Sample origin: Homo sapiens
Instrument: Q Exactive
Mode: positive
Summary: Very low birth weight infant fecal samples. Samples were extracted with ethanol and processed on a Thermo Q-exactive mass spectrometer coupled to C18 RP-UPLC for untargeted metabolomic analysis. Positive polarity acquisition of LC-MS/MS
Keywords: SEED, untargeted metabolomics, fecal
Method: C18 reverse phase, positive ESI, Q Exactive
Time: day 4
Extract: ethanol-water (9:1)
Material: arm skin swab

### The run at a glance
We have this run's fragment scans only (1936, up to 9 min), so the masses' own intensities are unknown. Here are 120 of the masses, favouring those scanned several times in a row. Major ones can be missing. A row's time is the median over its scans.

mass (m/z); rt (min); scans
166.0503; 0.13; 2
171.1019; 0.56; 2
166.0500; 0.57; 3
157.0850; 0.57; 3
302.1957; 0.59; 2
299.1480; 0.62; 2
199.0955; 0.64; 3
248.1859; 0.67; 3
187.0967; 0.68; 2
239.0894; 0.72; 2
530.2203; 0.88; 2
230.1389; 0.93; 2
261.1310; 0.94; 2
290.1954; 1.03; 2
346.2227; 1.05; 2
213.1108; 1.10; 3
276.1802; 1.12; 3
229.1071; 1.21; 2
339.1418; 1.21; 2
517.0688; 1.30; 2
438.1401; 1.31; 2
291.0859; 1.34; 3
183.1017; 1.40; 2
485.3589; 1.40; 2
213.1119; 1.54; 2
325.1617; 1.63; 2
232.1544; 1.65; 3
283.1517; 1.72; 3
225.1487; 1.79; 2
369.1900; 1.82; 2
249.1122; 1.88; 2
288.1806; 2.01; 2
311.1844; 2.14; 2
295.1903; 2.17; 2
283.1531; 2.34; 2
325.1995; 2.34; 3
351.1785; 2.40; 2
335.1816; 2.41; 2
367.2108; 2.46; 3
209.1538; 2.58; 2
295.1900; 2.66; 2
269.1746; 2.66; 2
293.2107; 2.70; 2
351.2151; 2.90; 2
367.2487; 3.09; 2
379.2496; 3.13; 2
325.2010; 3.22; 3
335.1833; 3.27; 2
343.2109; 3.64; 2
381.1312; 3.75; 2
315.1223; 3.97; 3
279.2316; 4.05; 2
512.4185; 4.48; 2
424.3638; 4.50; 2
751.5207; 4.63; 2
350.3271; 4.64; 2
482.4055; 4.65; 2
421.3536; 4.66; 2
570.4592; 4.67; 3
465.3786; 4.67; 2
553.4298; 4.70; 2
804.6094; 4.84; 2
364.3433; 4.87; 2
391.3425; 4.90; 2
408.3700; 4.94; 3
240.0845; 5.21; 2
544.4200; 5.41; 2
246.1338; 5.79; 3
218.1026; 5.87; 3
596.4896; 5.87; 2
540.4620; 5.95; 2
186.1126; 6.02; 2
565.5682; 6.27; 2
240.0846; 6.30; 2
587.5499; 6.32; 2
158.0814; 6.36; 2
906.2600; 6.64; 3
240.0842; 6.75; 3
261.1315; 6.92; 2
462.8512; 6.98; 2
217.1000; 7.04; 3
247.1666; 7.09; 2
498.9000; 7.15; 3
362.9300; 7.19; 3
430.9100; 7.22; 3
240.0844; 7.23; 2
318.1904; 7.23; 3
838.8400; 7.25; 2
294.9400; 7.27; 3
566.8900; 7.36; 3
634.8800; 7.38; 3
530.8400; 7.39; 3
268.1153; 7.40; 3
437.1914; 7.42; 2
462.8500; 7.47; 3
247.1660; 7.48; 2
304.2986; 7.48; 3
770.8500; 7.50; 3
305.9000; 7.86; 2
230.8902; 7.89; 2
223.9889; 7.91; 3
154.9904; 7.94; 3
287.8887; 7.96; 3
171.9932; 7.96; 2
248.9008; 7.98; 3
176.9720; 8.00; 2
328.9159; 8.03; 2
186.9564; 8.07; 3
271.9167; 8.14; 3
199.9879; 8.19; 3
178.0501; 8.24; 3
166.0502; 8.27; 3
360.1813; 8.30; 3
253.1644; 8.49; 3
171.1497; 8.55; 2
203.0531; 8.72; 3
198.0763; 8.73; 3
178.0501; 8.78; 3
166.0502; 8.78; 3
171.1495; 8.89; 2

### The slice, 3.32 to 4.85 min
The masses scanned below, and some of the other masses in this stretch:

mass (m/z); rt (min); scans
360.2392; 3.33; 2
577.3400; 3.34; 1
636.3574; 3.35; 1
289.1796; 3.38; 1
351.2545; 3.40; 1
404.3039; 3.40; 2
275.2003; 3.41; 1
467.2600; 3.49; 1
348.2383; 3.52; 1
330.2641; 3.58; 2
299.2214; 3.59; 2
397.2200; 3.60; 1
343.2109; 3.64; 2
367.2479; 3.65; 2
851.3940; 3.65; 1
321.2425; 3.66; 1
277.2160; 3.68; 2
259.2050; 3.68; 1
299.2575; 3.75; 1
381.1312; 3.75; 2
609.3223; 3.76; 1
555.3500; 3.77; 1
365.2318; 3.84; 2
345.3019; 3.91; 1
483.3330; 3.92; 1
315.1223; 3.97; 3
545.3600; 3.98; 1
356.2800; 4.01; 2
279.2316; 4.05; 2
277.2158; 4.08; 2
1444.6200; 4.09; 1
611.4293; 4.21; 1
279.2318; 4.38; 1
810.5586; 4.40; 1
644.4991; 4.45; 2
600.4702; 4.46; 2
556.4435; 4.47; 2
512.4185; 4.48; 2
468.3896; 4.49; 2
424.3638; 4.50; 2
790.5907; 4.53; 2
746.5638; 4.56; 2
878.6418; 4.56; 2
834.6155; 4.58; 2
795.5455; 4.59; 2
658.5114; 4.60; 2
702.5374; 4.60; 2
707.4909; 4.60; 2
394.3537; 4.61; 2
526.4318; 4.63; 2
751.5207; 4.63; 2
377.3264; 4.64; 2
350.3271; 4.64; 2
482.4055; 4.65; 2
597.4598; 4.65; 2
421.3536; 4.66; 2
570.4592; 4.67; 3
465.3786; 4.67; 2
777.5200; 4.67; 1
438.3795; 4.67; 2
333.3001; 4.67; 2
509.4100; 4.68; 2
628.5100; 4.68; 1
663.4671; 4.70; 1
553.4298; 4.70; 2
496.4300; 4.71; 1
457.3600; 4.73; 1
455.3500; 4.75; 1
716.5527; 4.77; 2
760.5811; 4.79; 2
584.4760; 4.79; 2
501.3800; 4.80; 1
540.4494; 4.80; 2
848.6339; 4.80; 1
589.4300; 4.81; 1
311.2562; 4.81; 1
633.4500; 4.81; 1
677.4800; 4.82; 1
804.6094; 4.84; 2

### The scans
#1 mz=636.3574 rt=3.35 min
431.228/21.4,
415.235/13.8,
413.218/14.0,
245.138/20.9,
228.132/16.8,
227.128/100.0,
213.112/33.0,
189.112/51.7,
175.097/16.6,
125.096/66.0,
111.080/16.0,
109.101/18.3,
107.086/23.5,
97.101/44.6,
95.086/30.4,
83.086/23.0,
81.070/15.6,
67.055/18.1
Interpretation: C30H54NO13+; most likely C30H50O13 as [M+NH4]+. No structure assigned. Confidence 0.96.
Assigned peaks:
  m/z 67.055 C5H7+
  m/z 81.070 C6H9+
  m/z 83.086 C6H11+
  m/z 95.086 C7H11+
  m/z 97.101 C7H13+
  m/z 107.086 C8H11+
  m/z 109.101 C8H13+
  m/z 111.080 C7H11O+
  m/z 175.097 C8H15O4+
  m/z 189.112 C9H17O4+
  m/z 213.112 C11H17O4+
  m/z 227.128 C12H19O4+
  m/z 245.138 C12H21O5+
  m/z 413.218 C21H33O8+
  m/z 415.235 C21H35O8+
  m/z 431.228 C21H35O9+

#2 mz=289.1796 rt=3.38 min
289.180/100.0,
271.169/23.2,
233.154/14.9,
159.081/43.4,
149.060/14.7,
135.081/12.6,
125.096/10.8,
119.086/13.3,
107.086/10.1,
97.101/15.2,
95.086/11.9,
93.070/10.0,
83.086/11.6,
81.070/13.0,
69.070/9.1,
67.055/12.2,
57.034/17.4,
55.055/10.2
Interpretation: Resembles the [M+H-H2O]+ spectrum of FA 18:4;O (m/z 275.2006); the precursor differs by +O -H2. Ion formula C18H25O3+. The scaffold is a hypothesis.
Assigned peaks:
  m/z 55.055 C4H7+
  m/z 57.034 C3H5O+
  m/z 67.055 C5H7+
  m/z 69.070 C5H9+
  m/z 81.070 C6H9+
  m/z 83.086 C6H11+
  m/z 93.070 C7H9+
  m/z 95.086 C7H11+
  m/z 97.101 C7H13+
  m/z 107.086 C8H11+
  m/z 119.086 C9H11+
  m/z 135.081 C9H11O+
  m/z 149.060 C9H9O2+
  m/z 159.081 C11H11O+
  m/z 233.154 C15H21O2+ (C3H4O lost)
  m/z 271.169 C18H23O2+ (H2O lost)
  m/z 289.180 precursor

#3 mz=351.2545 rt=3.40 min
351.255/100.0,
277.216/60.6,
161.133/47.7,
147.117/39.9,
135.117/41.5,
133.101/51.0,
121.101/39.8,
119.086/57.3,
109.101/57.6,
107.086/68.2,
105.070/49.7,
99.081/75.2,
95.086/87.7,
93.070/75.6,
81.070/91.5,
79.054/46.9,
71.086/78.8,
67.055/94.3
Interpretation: Tentatively the lipid MG 18:3;O (C21H36O5, [M+H-H2O]+). Confidence 0.64.
Assigned peaks:
  m/z 67.055 C5H7+
  m/z 71.086 C5H11+
  m/z 79.054 C6H7+
  m/z 81.070 C6H9+
  m/z 93.070 C7H9+
  m/z 95.086 C7H11+
  m/z 99.081 C6H11O+
  m/z 105.070 C8H9+
  m/z 107.086 C8H11+
  m/z 109.101 C8H13+
  m/z 119.086 C9H11+
  m/z 133.101 C10H13+
  m/z 135.117 C10H15+
  m/z 147.117 C11H15+
  m/z 161.133 C12H17+
  m/z 277.216 C18H29O2+ (C3H6O2 lost)
  m/z 351.255 precursor

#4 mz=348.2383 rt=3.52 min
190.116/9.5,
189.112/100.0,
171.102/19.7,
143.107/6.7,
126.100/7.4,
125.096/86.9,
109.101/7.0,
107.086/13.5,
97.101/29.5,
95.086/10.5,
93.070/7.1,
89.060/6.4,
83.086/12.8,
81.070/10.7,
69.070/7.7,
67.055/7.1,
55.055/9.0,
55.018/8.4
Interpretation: C17H34NO6+; most likely C17H30O6 as [M+NH4]+. No structure assigned. Confidence 0.95.
Assigned peaks:
  m/z 55.018 C3H3O+
  m/z 55.055 C4H7+
  m/z 67.055 C5H7+
  m/z 69.070 C5H9+
  m/z 81.070 C6H9+
  m/z 83.086 C6H11+
  m/z 89.060 C4H9O2+
  m/z 93.070 C7H9+
  m/z 95.086 C7H11+
  m/z 97.101 C7H13+
  m/z 107.086 C8H11+
  m/z 109.101 C8H13+
  m/z 143.107 C8H15O2+
  m/z 171.102 C9H15O3+
  m/z 189.112 C9H17O4+

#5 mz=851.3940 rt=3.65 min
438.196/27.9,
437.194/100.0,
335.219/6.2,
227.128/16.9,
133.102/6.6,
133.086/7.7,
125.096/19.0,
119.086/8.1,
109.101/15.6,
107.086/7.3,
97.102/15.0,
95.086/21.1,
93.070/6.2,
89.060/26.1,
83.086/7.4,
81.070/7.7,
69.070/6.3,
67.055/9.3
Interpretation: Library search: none. No confident formula. Small ions: 133.102 C10H13+, 133.086 C6H13O3+, 119.086 C9H11+, 109.101 C8H13+, 107.086 C8H11+, 97.102 C7H13+, 95.086 C7H11+, 93.070 C7H9+, 89.060 C4H9O2+, 83.086 C6H11+, 81.070 C6H9+, 69.070 C5H9+, 67.055 C5H7+. Commonly read as 89.060 (polyethylene glycol unit), though other structures fit.

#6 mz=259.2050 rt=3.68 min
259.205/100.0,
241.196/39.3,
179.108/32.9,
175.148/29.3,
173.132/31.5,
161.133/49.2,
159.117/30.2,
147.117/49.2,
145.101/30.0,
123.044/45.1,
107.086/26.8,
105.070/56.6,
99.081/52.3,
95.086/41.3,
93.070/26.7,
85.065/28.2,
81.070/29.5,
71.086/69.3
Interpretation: The ion is C18H27O+. Confidence 1.00.
Assigned peaks:
  m/z 71.086 C5H11+
  m/z 81.070 C6H9+
  m/z 85.065 C5H9O+
  m/z 93.070 C7H9+
  m/z 95.086 C7H11+
  m/z 99.081 C6H11O+
  m/z 105.070 C8H9+
  m/z 107.086 C8H11+
  m/z 145.101 C11H13+
  m/z 147.117 C11H15+
  m/z 159.117 C12H15+
  m/z 161.133 C12H17+ (C6H10O lost)
  m/z 173.132 C13H17+ (C5H10O lost)
  m/z 175.148 C13H19+ (C5H8O lost)
  m/z 241.196 C18H25+ (H2O lost)
  m/z 259.205 precursor

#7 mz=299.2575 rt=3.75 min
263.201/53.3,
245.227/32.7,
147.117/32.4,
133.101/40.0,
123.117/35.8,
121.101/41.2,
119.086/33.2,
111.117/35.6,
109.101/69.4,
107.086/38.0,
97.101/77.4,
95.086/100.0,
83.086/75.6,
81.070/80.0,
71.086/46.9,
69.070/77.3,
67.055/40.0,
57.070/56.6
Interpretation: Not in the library, but it fragments like FA 18:1 offset by +15.9949 = +O. That gives C18H34O3 ([M+H]+). Most simply an extra oxygen (hydroxylated or oxidized form), position undetermined. The formula is firmer than the structure.
Assigned peaks:
  m/z 57.070 C4H9+
  m/z 67.055 C5H7+
  m/z 69.070 C5H9+
  m/z 71.086 C5H11+
  m/z 81.070 C6H9+
  m/z 83.086 C6H11+
  m/z 95.086 C7H11+
  m/z 97.101 C7H13+
  m/z 107.086 C8H11+
  m/z 109.101 C8H13+
  m/z 111.117 C8H15+
  m/z 119.086 C9H11+
  m/z 123.117 C9H15+
  m/z 133.101 C10H13+

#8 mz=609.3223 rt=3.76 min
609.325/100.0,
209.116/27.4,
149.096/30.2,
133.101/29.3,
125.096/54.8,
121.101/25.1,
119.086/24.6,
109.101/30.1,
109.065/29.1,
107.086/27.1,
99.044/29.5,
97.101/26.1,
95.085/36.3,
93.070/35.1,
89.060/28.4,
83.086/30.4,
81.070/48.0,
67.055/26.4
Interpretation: C30H50NaO11+; most likely C30H50O11 as [M+Na]+. No structure assigned. This ion alone may not settle the call. Confidence 0.92.
Assigned peaks:
  m/z 67.055 C5H7+
  m/z 81.070 C6H9+
  m/z 83.086 C6H11+
  m/z 89.060 C4H9O2+
  m/z 93.070 C7H9+
  m/z 95.085 C7H11+
  m/z 97.101 C7H13+
  m/z 99.044 C5H7O2+
  m/z 107.086 C8H11+
  m/z 109.065 C7H9O+
  m/z 109.101 C8H13+
  m/z 119.086 C9H11+
  m/z 133.101 C10H13+
  m/z 149.096 C10H13O+
  m/z 609.325 precursor

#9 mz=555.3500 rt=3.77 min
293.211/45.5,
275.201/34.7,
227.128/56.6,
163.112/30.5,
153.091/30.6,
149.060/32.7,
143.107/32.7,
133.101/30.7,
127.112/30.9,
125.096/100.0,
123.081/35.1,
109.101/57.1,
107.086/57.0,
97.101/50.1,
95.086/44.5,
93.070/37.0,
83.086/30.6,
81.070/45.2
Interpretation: Ion formula probably C30H51O9+. This ion alone may not settle the call. Confidence 0.70.
Assigned peaks:
  m/z 81.070 C6H9+
  m/z 83.086 C6H11+
  m/z 93.070 C7H9+
  m/z 95.086 C7H11+
  m/z 97.101 C7H13+
  m/z 107.086 C8H11+
  m/z 109.101 C8H13+
  m/z 127.112 C8H15O+
  m/z 133.101 C10H13+
  m/z 143.107 C8H15O2+
  m/z 149.060 C9H9O2+
  m/z 153.091 C9H13O2+
  m/z 163.112 C11H15O+
  m/z 227.128 C12H19O4+
  m/z 275.201 C18H27O2+
  m/z 293.211 C18H29O3+

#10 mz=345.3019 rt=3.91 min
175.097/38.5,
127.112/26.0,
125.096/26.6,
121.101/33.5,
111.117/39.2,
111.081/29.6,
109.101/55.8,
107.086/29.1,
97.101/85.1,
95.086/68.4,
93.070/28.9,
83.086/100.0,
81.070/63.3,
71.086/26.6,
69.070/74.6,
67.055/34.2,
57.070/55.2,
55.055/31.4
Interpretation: C20H41O4+; most likely C20H40O4 as [M+H]+. No structure assigned. Confidence 0.98.
Assigned peaks:
  m/z 55.055 C4H7+
  m/z 57.070 C4H9+
  m/z 67.055 C5H7+
  m/z 69.070 C5H9+
  m/z 71.086 C5H11+
  m/z 81.070 C6H9+
  m/z 83.086 C6H11+
  m/z 93.070 C7H9+
  m/z 95.086 C7H11+
  m/z 97.101 C7H13+
  m/z 107.086 C8H11+
  m/z 109.101 C8H13+
  m/z 111.081 C7H11O+
  m/z 111.117 C8H15+
  m/z 127.112 C8H15O+
  m/z 175.097 C8H15O4+

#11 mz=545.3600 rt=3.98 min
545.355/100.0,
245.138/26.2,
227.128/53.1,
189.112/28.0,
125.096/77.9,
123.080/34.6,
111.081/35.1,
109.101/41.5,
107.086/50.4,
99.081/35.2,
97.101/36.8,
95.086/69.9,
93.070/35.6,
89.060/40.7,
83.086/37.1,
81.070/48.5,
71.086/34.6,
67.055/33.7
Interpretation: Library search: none. Tentative formulas, best first: C29H54O7P+, score 0.44. Small ions: 109.101 C8H13+, 107.086 C8H11+, 97.101 C7H13+, 95.086 C7H11+, 93.070 C7H9+, 89.060 C4H9O2+, 83.086 C6H11+, 81.070 C6H9+, 71.086 C5H11+, 67.055 C5H7+. Commonly read as 89.060 (polyethylene glycol unit), though other structures fit.

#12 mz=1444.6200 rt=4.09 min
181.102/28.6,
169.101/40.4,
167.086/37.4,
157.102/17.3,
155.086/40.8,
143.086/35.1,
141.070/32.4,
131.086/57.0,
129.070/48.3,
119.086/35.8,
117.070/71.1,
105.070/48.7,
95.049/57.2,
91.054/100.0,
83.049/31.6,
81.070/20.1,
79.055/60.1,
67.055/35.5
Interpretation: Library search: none. No confident formula. Small ions: 169.101 C13H13+, 157.102 C12H13+, 155.086 C12H11+, 143.086 C11H11+, 141.070 C11H9+, 131.086 C10H11+, 129.070 C10H9+, 119.086 C9H11+, 117.070 C9H9+, 105.070 C8H9+, 95.049 C6H7O+, 91.054 C7H7+, 83.049 C5H7O+, 81.070 C6H9+, 79.055 C6H7+, 67.055 C5H7+. Commonly read as 91.054 (benzyl or tropylium), though other structures fit.

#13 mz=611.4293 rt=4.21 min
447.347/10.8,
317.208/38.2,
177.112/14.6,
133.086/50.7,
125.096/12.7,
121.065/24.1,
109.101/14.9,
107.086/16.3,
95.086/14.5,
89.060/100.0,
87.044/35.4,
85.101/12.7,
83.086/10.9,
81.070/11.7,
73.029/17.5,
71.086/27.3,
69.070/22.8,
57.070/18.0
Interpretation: The ion is C36H60NaO6+. This ion alone may not settle the call. Confidence 0.93.
Assigned peaks:
  m/z 57.070 C4H9+
  m/z 69.070 C5H9+
  m/z 71.086 C5H11+
  m/z 73.029 C3H5O2+
  m/z 81.070 C6H9+
  m/z 83.086 C6H11+
  m/z 85.101 C6H13+
  m/z 87.044 C4H7O2+
  m/z 95.086 C7H11+
  m/z 107.086 C8H11+
  m/z 109.101 C8H13+
  m/z 121.065 C8H9O+
  m/z 317.208 C18H30NaO3+

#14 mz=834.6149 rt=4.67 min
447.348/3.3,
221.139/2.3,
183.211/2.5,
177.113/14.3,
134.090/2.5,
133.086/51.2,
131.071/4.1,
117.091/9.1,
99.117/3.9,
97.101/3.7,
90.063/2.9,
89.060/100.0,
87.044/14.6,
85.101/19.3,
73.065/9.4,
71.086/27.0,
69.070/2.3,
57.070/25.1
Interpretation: C41H88NO15+; most likely C41H84O15 as [M+NH4]+. No structure assigned. Confidence 0.83.
Chance of each structure for C41H84O15 [M+NH4]+:
  28% CCCCCCCCCCCCCOCCOCCOCCOCCOCCOCCOCCOCCOCCOCCOCCOCCOCCOCCO
  6% CC(C)CCCCCCCCCCOCCOCCOCCOCCOCCOCCOCCOCCOCCOCCOCCOCCOCCOCCO
  66% not listed
Assigned peaks:
  m/z 57.070 C4H9+
  m/z 71.086 C5H11+
  m/z 73.065 C4H9O+
  m/z 85.101 C6H13+
  m/z 87.044 C4H7O2+
  m/z 89.060 C4H9O2+
  m/z 117.091 C6H13O2+
  m/z 131.071 C6H11O3+
  m/z 133.086 C6H13O3+
  m/z 177.113 C8H17O4+

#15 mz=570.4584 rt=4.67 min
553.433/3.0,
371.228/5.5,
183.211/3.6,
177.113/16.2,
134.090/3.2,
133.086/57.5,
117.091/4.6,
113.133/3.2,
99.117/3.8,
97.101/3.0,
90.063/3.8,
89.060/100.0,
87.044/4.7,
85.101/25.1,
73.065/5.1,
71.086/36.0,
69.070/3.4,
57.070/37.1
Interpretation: Tentatively CCCCCCCCCCCCCOCCOCCOCCOCCOCCOCCOCCOCCO or a related isomer (C29H60O9, [M+NH4]+). Confidence 0.52.
Chance of each structure for C29H60O9 [M+NH4]+:
  41% CCCCCCCCCCCCCOCCOCCOCCOCCOCCOCCOCCOCCO
  10% CC(C)CCCCCCCCCCOCCOCCOCCOCCOCCOCCOCCOCCO
  49% not listed
Assigned peaks:
  m/z 57.070 C4H9+
  m/z 71.086 C5H11+
  m/z 73.065 C4H9O+
  m/z 85.101 C6H13+
  m/z 87.044 C4H7O2+
  m/z 89.060 C4H9O2+
  m/z 117.091 C6H13O2+
  m/z 133.086 C6H13O3+
  m/z 177.113 C8H17O4+
  m/z 371.228 C16H35O9+

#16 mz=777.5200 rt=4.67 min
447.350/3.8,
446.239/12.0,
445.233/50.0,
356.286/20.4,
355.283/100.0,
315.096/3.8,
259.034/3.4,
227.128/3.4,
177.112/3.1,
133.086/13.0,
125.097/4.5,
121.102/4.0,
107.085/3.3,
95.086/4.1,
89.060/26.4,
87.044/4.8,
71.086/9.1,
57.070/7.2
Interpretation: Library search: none. No confident formula. Small ions: 133.086 C6H13O3+, 89.060 C4H9O2+, 71.086 C5H11+, 57.070 C4H9+. Commonly read as 89.060 (polyethylene glycol unit), though other structures fit.

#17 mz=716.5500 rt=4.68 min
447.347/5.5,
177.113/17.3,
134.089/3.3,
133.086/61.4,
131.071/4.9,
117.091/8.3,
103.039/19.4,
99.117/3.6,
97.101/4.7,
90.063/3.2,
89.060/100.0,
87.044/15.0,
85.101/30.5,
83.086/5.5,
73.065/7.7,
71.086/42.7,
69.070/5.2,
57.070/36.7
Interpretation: Tentatively CCCCCCCCCCCCCCOCCOCCOCCOCCOCCOCCOCCOCCOCCOCCOCCO or a related isomer (C36H74O12, [M+NH4]+). Confidence 0.55. Class: Organooxygen compounds.
Assigned peaks:
  m/z 57.070 C4H9+
  m/z 69.070 C5H9+
  m/z 71.086 C5H11+
  m/z 73.065 C4H9O+
  m/z 83.086 C6H11+
  m/z 85.101 C6H13+
  m/z 87.044 C4H7O2+
  m/z 89.060 C4H9O2+
  m/z 97.101 C7H13+
  m/z 103.039 C4H7O3+
  m/z 117.091 C6H13O2+
  m/z 131.071 C6H11O3+
  m/z 133.086 C6H13O3+
  m/z 177.113 C8H17O4+

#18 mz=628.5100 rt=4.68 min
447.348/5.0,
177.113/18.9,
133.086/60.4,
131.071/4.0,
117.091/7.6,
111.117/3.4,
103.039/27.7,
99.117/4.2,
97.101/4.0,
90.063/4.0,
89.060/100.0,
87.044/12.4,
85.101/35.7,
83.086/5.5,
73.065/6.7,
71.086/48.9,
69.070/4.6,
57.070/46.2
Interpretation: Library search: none. No confident formula. Small ions: 133.086 C6H13O3+, 103.039 C4H7O3+, 89.060 C4H9O2+, 87.044 C4H7O2+, 85.101 C6H13+, 83.086 C6H11+, 73.065 C4H9O+, 71.086 C5H11+, 57.070 C4H9+. Commonly read as 133.086 (polyethylene glycol unit), 89.060 (polyethylene glycol unit), though other structures fit.

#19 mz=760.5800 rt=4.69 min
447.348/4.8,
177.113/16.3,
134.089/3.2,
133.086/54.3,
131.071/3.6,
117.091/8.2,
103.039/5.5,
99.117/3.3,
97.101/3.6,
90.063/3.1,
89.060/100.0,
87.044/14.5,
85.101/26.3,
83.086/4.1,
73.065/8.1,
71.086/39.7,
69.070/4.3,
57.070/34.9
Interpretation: Tentatively CCCCCCCCCCCCCCOCCOCCOCCOCCOCCOCCOCCOCCOCCOCCOCCOCCO or a related isomer (C38H78O13, [M+NH4]+). Confidence 0.53.
Assigned peaks:
  m/z 57.070 C4H9+
  m/z 69.070 C5H9+
  m/z 71.086 C5H11+
  m/z 73.065 C4H9O+
  m/z 83.086 C6H11+
  m/z 85.101 C6H13+
  m/z 87.044 C4H7O2+
  m/z 89.060 C4H9O2+
  m/z 103.039 C4H7O3+
  m/z 117.091 C6H13O2+
  m/z 133.086 C6H13O3+
  m/z 177.113 C8H17O4+

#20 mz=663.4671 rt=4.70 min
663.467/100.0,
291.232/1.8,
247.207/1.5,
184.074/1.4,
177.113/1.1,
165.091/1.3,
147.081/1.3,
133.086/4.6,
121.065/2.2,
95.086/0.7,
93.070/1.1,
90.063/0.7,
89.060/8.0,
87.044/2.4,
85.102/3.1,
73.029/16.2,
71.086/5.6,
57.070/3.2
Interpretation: Tentatively C13-Alcohol-10-ethoxylate, CCCCCCCCCCCCCOCCOCCOCCOCCOCCOCCOCCOCCOCCOCCO or a related isomer (C33H68O11, [M+Na]+). This ion alone may not settle the call. Confidence 0.56.
Assigned peaks:
  m/z 57.070 C4H9+
  m/z 71.086 C5H11+
  m/z 73.029 C3H5O2+
  m/z 85.102 C6H13+
  m/z 87.044 C4H7O2+
  m/z 89.060 C4H9O2+
  m/z 93.070 C7H9+
  m/z 95.086 C7H11+
  m/z 121.065 C8H9O+
  m/z 133.086 C6H13O3+
  m/z 147.081 C10H11O+
  m/z 165.091 C10H13O2+
  m/z 177.113 C8H17O4+
  m/z 247.207 C17H27O+
  m/z 291.232 C19H31O2+
  m/z 663.467 precursor

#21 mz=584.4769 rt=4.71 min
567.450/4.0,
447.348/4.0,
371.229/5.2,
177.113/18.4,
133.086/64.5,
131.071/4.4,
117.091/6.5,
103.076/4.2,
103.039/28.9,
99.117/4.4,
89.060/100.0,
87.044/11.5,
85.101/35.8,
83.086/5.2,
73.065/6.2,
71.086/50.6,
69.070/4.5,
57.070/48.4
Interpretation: Tentatively CCCCCCCCCCCCCCOCCOCCOCCOCCOCCOCCOCCOCCO or a related isomer (C30H62O9, [M+NH4]+). Confidence 0.51.
Assigned peaks:
  m/z 57.070 C4H9+
  m/z 69.070 C5H9+
  m/z 71.086 C5H11+
  m/z 73.065 C4H9O+
  m/z 83.086 C6H11+
  m/z 85.101 C6H13+
  m/z 87.044 C4H7O2+
  m/z 89.060 C4H9O2+
  m/z 99.117 C7H15+
  m/z 103.039 C4H7O3+
  m/z 103.076 C5H11O2+
  m/z 117.091 C6H13O2+
  m/z 131.071 C6H11O3+
  m/z 133.086 C6H13O3+
  m/z 177.113 C8H17O4+
  m/z 371.229 C16H35O9+

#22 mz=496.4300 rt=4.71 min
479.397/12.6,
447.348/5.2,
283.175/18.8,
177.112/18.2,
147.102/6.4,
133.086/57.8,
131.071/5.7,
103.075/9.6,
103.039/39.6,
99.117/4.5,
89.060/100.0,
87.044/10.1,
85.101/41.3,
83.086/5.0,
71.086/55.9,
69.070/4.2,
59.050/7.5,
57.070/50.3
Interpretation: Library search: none. No confident formula. Small ions: 131.071 C6H11O3+, 103.039 C4H7O3+, 89.060 C4H9O2+, 87.044 C4H7O2+, 85.101 C6H13+, 71.086 C5H11+, 59.050 C3H7O+, 57.070 C4H9+. Commonly read as 89.060 (polyethylene glycol unit), though other structures fit.

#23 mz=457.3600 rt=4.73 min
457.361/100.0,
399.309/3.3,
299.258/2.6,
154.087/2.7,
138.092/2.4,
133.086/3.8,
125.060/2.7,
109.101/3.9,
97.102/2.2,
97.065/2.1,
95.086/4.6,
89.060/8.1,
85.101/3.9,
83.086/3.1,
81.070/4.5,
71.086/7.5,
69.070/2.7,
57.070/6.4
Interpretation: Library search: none. No confident formula. Small ions: 154.087 C8H12NO2+, 138.092 C8H12NO+, 133.086 C6H13O3+, 125.060 C7H9O2+, 109.101 C8H13+, 97.102 C7H13+, 97.065 C6H9O+, 95.086 C7H11+, 89.060 C4H9O2+, 85.101 C6H13+, 83.086 C6H11+, 81.070 C6H9+, 71.086 C5H11+, 69.070 C5H9+, 57.070 C4H9+. Commonly read as 133.086 (polyethylene glycol unit), 89.060 (polyethylene glycol unit), though other structures fit.

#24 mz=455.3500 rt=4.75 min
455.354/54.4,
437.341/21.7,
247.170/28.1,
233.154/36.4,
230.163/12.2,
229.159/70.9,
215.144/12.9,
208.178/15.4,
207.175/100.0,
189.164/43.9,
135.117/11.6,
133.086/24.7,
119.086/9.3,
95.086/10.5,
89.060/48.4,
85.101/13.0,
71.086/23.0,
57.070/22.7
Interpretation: Ion formula probably C30H47O3+. This scan alone may not settle the call. Confidence 0.79.
Assigned peaks:
  m/z 57.070 C4H9+
  m/z 71.086 C5H11+
  m/z 85.101 C6H13+
  m/z 95.086 C7H11+
  m/z 119.086 C9H11+
  m/z 135.117 C10H15+
  m/z 189.164 C14H21+
  m/z 207.175 C14H23O+
  m/z 215.144 C15H19O+
  m/z 229.159 C16H21O+
  m/z 233.154 C15H21O2+
  m/z 247.170 C16H23O2+
  m/z 437.341 C30H45O2+ (H2O lost)
  m/z 455.354 precursor

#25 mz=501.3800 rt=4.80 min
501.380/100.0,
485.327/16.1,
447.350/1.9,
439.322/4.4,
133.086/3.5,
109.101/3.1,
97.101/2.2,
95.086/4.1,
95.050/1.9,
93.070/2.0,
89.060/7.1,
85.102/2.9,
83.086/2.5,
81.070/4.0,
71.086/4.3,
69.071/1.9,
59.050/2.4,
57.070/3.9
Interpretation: Ion formula probably C28H53O7+. This scan alone may not settle the call. Confidence 0.65.
Assigned peaks:
  m/z 57.070 C4H9+
  m/z 59.050 C3H7O+
  m/z 69.071 C5H9+
  m/z 71.086 C5H11+
  m/z 81.070 C6H9+
  m/z 83.086 C6H11+
  m/z 85.102 C6H13+
  m/z 93.070 C7H9+
  m/z 95.050 C6H7O+
  m/z 95.086 C7H11+
  m/z 97.101 C7H13+
  m/z 109.101 C8H13+
  m/z 447.350 C28H47O4+ (3 H2O lost)
  m/z 501.380 precursor

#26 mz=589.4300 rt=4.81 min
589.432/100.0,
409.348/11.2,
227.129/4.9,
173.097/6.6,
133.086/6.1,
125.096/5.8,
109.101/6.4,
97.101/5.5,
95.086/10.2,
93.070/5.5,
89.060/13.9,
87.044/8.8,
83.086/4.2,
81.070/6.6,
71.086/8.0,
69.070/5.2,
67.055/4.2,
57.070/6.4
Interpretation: Appears at about the same time as scan 21, and the two masses fit one molecule, C30H62O9, as [M+NH4]+ there and [M+Na]+ here. So this ion is probably C30H62NaO9+.
Assigned peaks:
  m/z 57.070 C4H9+
  m/z 67.055 C5H7+
  m/z 69.070 C5H9+
  m/z 71.086 C5H11+
  m/z 81.070 C6H9+
  m/z 83.086 C6H11+
  m/z 87.044 C4H7O2+
  m/z 89.060 C4H9O2+
  m/z 93.070 C7H9+
  m/z 95.086 C7H11+
  m/z 97.101 C7H13+
  m/z 109.101 C8H13+
  m/z 133.086 C6H13O3+
  m/z 173.097 C12H13O+
  m/z 227.129 C12H19O4+
  m/z 589.432 precursor

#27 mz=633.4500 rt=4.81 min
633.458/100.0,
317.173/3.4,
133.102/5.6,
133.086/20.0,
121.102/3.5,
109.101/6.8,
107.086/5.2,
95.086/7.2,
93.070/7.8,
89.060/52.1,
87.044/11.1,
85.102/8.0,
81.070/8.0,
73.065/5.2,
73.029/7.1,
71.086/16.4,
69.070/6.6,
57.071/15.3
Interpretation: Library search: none. Tentative formulas, best first: C34H66O8P+, score 0.46. Small ions: 133.102 C10H13+, 133.086 C6H13O3+, 109.101 C8H13+, 107.086 C8H11+, 95.086 C7H11+, 93.070 C7H9+, 89.060 C4H9O2+, 87.044 C4H7O2+, 85.102 C6H13+, 81.070 C6H9+, 73.065 C4H9O+, 73.029 C3H5O2+, 71.086 C5H11+, 69.070 C5H9+, 57.071 C4H9+. Commonly read as 133.086 (polyethylene glycol unit), 89.060 (polyethylene glycol unit), though other structures fit.

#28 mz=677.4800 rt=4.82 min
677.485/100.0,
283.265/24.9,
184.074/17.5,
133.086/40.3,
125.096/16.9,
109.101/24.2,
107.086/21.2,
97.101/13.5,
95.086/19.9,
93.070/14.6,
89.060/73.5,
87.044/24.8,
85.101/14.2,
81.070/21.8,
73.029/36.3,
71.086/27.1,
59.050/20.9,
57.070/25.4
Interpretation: C34H70NaO11+; most likely C34H70O11 as [M+Na]+. No structure assigned. This ion alone may not settle the call. Confidence 0.82.
Assigned peaks:
  m/z 57.070 C4H9+
  m/z 59.050 C3H7O+
  m/z 71.086 C5H11+
  m/z 73.029 C3H5O2+
  m/z 81.070 C6H9+
  m/z 85.101 C6H13+
  m/z 87.044 C4H7O2+
  m/z 89.060 C4H9O2+
  m/z 93.070 C7H9+
  m/z 95.086 C7H11+
  m/z 97.101 C7H13+
  m/z 107.086 C8H11+
  m/z 109.101 C8H13+
  m/z 133.086 C6H13O3+
  m/z 283.265 C18H35O2+
  m/z 677.485 precursor

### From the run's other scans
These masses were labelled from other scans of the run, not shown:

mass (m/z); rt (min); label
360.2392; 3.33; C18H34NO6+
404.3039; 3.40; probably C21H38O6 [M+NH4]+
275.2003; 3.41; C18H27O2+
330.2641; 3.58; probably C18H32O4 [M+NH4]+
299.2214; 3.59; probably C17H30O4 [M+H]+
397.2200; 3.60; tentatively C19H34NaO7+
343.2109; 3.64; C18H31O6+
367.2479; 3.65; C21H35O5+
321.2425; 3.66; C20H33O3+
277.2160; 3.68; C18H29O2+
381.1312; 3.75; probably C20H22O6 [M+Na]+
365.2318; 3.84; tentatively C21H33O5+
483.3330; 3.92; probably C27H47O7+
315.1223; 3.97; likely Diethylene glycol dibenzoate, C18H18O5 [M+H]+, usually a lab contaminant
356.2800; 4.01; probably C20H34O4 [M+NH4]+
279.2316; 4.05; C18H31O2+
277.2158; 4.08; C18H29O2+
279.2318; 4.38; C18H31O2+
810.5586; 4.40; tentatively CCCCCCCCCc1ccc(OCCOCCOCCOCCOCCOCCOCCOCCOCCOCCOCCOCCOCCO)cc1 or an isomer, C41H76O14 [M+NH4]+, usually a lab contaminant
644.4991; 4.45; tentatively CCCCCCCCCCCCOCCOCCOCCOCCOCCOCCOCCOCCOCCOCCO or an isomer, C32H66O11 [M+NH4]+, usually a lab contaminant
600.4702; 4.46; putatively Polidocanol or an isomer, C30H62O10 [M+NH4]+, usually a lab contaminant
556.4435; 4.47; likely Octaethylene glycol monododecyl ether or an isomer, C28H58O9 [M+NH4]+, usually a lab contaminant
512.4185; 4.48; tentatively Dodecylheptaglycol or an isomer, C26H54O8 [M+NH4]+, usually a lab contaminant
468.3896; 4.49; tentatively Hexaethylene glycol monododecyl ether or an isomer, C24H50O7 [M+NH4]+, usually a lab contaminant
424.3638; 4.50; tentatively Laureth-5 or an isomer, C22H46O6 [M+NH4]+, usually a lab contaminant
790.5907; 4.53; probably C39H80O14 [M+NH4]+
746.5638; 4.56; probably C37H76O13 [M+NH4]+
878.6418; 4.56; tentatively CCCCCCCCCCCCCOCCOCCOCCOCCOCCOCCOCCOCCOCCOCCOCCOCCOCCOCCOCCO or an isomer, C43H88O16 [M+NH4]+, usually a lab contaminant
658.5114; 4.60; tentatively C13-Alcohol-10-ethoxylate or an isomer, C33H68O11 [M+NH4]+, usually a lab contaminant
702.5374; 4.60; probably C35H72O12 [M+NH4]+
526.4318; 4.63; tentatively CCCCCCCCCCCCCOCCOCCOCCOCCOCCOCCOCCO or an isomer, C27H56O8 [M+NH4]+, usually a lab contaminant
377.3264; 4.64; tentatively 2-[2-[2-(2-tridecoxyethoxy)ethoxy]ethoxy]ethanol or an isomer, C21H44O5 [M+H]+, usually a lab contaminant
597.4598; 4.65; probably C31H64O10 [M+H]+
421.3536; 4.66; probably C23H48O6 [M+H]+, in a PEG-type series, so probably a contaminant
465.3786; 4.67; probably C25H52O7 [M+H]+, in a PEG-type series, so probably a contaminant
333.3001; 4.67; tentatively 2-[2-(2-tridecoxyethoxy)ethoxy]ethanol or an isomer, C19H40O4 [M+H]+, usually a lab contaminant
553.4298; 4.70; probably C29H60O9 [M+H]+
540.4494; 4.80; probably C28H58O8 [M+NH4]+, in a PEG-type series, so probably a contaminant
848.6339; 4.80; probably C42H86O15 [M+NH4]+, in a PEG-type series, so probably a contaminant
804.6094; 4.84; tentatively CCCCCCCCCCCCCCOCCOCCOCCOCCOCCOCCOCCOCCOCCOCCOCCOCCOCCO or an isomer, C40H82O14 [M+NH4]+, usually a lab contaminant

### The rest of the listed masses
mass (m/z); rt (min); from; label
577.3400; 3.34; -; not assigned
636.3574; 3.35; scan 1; probably C30H50O13 [M+NH4]+
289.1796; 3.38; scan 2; C18H25O3+
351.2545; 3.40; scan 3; tentatively MG 18:3;O, C21H36O5 [M+H-H2O]+
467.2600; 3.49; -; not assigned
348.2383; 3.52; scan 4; probably C17H30O6 [M+NH4]+
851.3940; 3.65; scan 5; not assigned
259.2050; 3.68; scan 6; C18H27O+
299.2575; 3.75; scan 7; probably C18H34O3 [M+H]+
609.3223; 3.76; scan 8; probably C30H50O11 [M+Na]+
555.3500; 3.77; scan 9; tentatively C30H51O9+
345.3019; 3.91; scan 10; probably C20H40O4 [M+H]+
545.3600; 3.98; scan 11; not assigned
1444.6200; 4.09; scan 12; not assigned
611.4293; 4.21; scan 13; probably C36H60NaO6+
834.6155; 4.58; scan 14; probably C41H84O15 [M+NH4]+
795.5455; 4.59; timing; probably [M+Na]+ of the molecule that gives 790.5907 (C39H80O14)
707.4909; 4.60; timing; probably [M+Na]+ of the molecule that gives 702.5374 (C35H72O12)
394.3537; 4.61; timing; probably [M+NH4]+ of the molecule that gives 377.3264 (C21H44O5), usually a lab contaminant
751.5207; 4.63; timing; probably [M+Na]+ of the molecule that gives 746.5638 (C37H76O13)
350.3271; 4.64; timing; probably [M+NH4]+ of the molecule that gives 333.3001 (tentatively 2-[2-(2-tridecoxyethoxy)ethoxy]ethanol or an isomer), usually a lab contaminant
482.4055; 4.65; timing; probably [M+NH4]+ of the molecule that gives 465.3786 (C25H52O7), in a PEG-type series, so probably a contaminant
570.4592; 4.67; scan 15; tentatively CCCCCCCCCCCCCOCCOCCOCCOCCOCCOCCOCCOCCO or an isomer, C29H60O9 [M+NH4]+, usually a lab contaminant
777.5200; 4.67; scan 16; not assigned
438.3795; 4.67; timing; probably [M+NH4]+ of the molecule that gives 421.3536 (C23H48O6), in a PEG-type series, so probably a contaminant
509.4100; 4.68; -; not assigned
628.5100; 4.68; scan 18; not assigned
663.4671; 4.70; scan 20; tentatively C13-Alcohol-10-ethoxylate or an isomer, C33H68O11 [M+Na]+, usually a lab contaminant
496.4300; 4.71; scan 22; not assigned
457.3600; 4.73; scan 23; not assigned
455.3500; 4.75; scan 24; tentatively C30H47O3+
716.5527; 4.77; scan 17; tentatively CCCCCCCCCCCCCCOCCOCCOCCOCCOCCOCCOCCOCCOCCOCCOCCO or an isomer, C36H74O12 [M+NH4]+, usually a lab contaminant
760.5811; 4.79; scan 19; tentatively CCCCCCCCCCCCCCOCCOCCOCCOCCOCCOCCOCCOCCOCCOCCOCCOCCO or an isomer, C38H78O13 [M+NH4]+, usually a lab contaminant
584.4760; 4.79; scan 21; tentatively CCCCCCCCCCCCCCOCCOCCOCCOCCOCCOCCOCCOCCO or an isomer, C30H62O9 [M+NH4]+, usually a lab contaminant
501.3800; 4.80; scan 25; tentatively C28H53O7+
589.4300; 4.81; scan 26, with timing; probably [M+Na]+ of the molecule that gives 584.4760 (tentatively CCCCCCCCCCCCCCOCCOCCOCCOCCOCCOCCOCCOCCO or an isomer), usually a lab contaminant
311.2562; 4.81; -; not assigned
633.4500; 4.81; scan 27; not assigned
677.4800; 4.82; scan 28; probably C34H70O11 [M+Na]+

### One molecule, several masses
- At 4.53 min, 2 masses probably come from one molecule, C39H80O14: 790.5907 [M+NH4]+ and 795.5455 [M+Na]+.
- At 4.56 min, 2 masses probably come from one molecule, C37H76O13: 746.5638 [M+NH4]+ and 751.5207 [M+Na]+.
- At 4.60 min, 2 masses probably come from one molecule, C35H72O12: 702.5374 [M+NH4]+ and 707.4909 [M+Na]+.
- At 4.64 min, 2 masses probably come from one molecule, tentatively 2-[2-[2-(2-tridecoxyethoxy)ethoxy]ethoxy]ethanol or an isomer (C21H44O5), usually a lab contaminant: 377.3264 [M+H]+ and 394.3537 [M+NH4]+.
- At 4.66 min, 2 masses probably come from one molecule, C23H48O6, in a PEG-type series, so probably a contaminant: 421.3536 [M+H]+ and 438.3795 [M+NH4]+.
- At 4.67 min, 2 masses probably come from one molecule, C25H52O7, in a PEG-type series, so probably a contaminant: 465.3786 [M+H]+ and 482.4055 [M+NH4]+.
- At 4.67 min, 2 masses probably come from one molecule, tentatively 2-[2-(2-tridecoxyethoxy)ethoxy]ethanol or an isomer (C19H40O4), usually a lab contaminant: 333.3001 [M+H]+ and 350.3271 [M+NH4]+.
- At 4.79 min, 2 masses probably come from one molecule, tentatively CCCCCCCCCCCCCCOCCOCCOCCOCCOCCOCCOCCOCCO or an isomer (C30H62O9), usually a lab contaminant: 584.4760 [M+NH4]+ and 589.4300 [M+Na]+.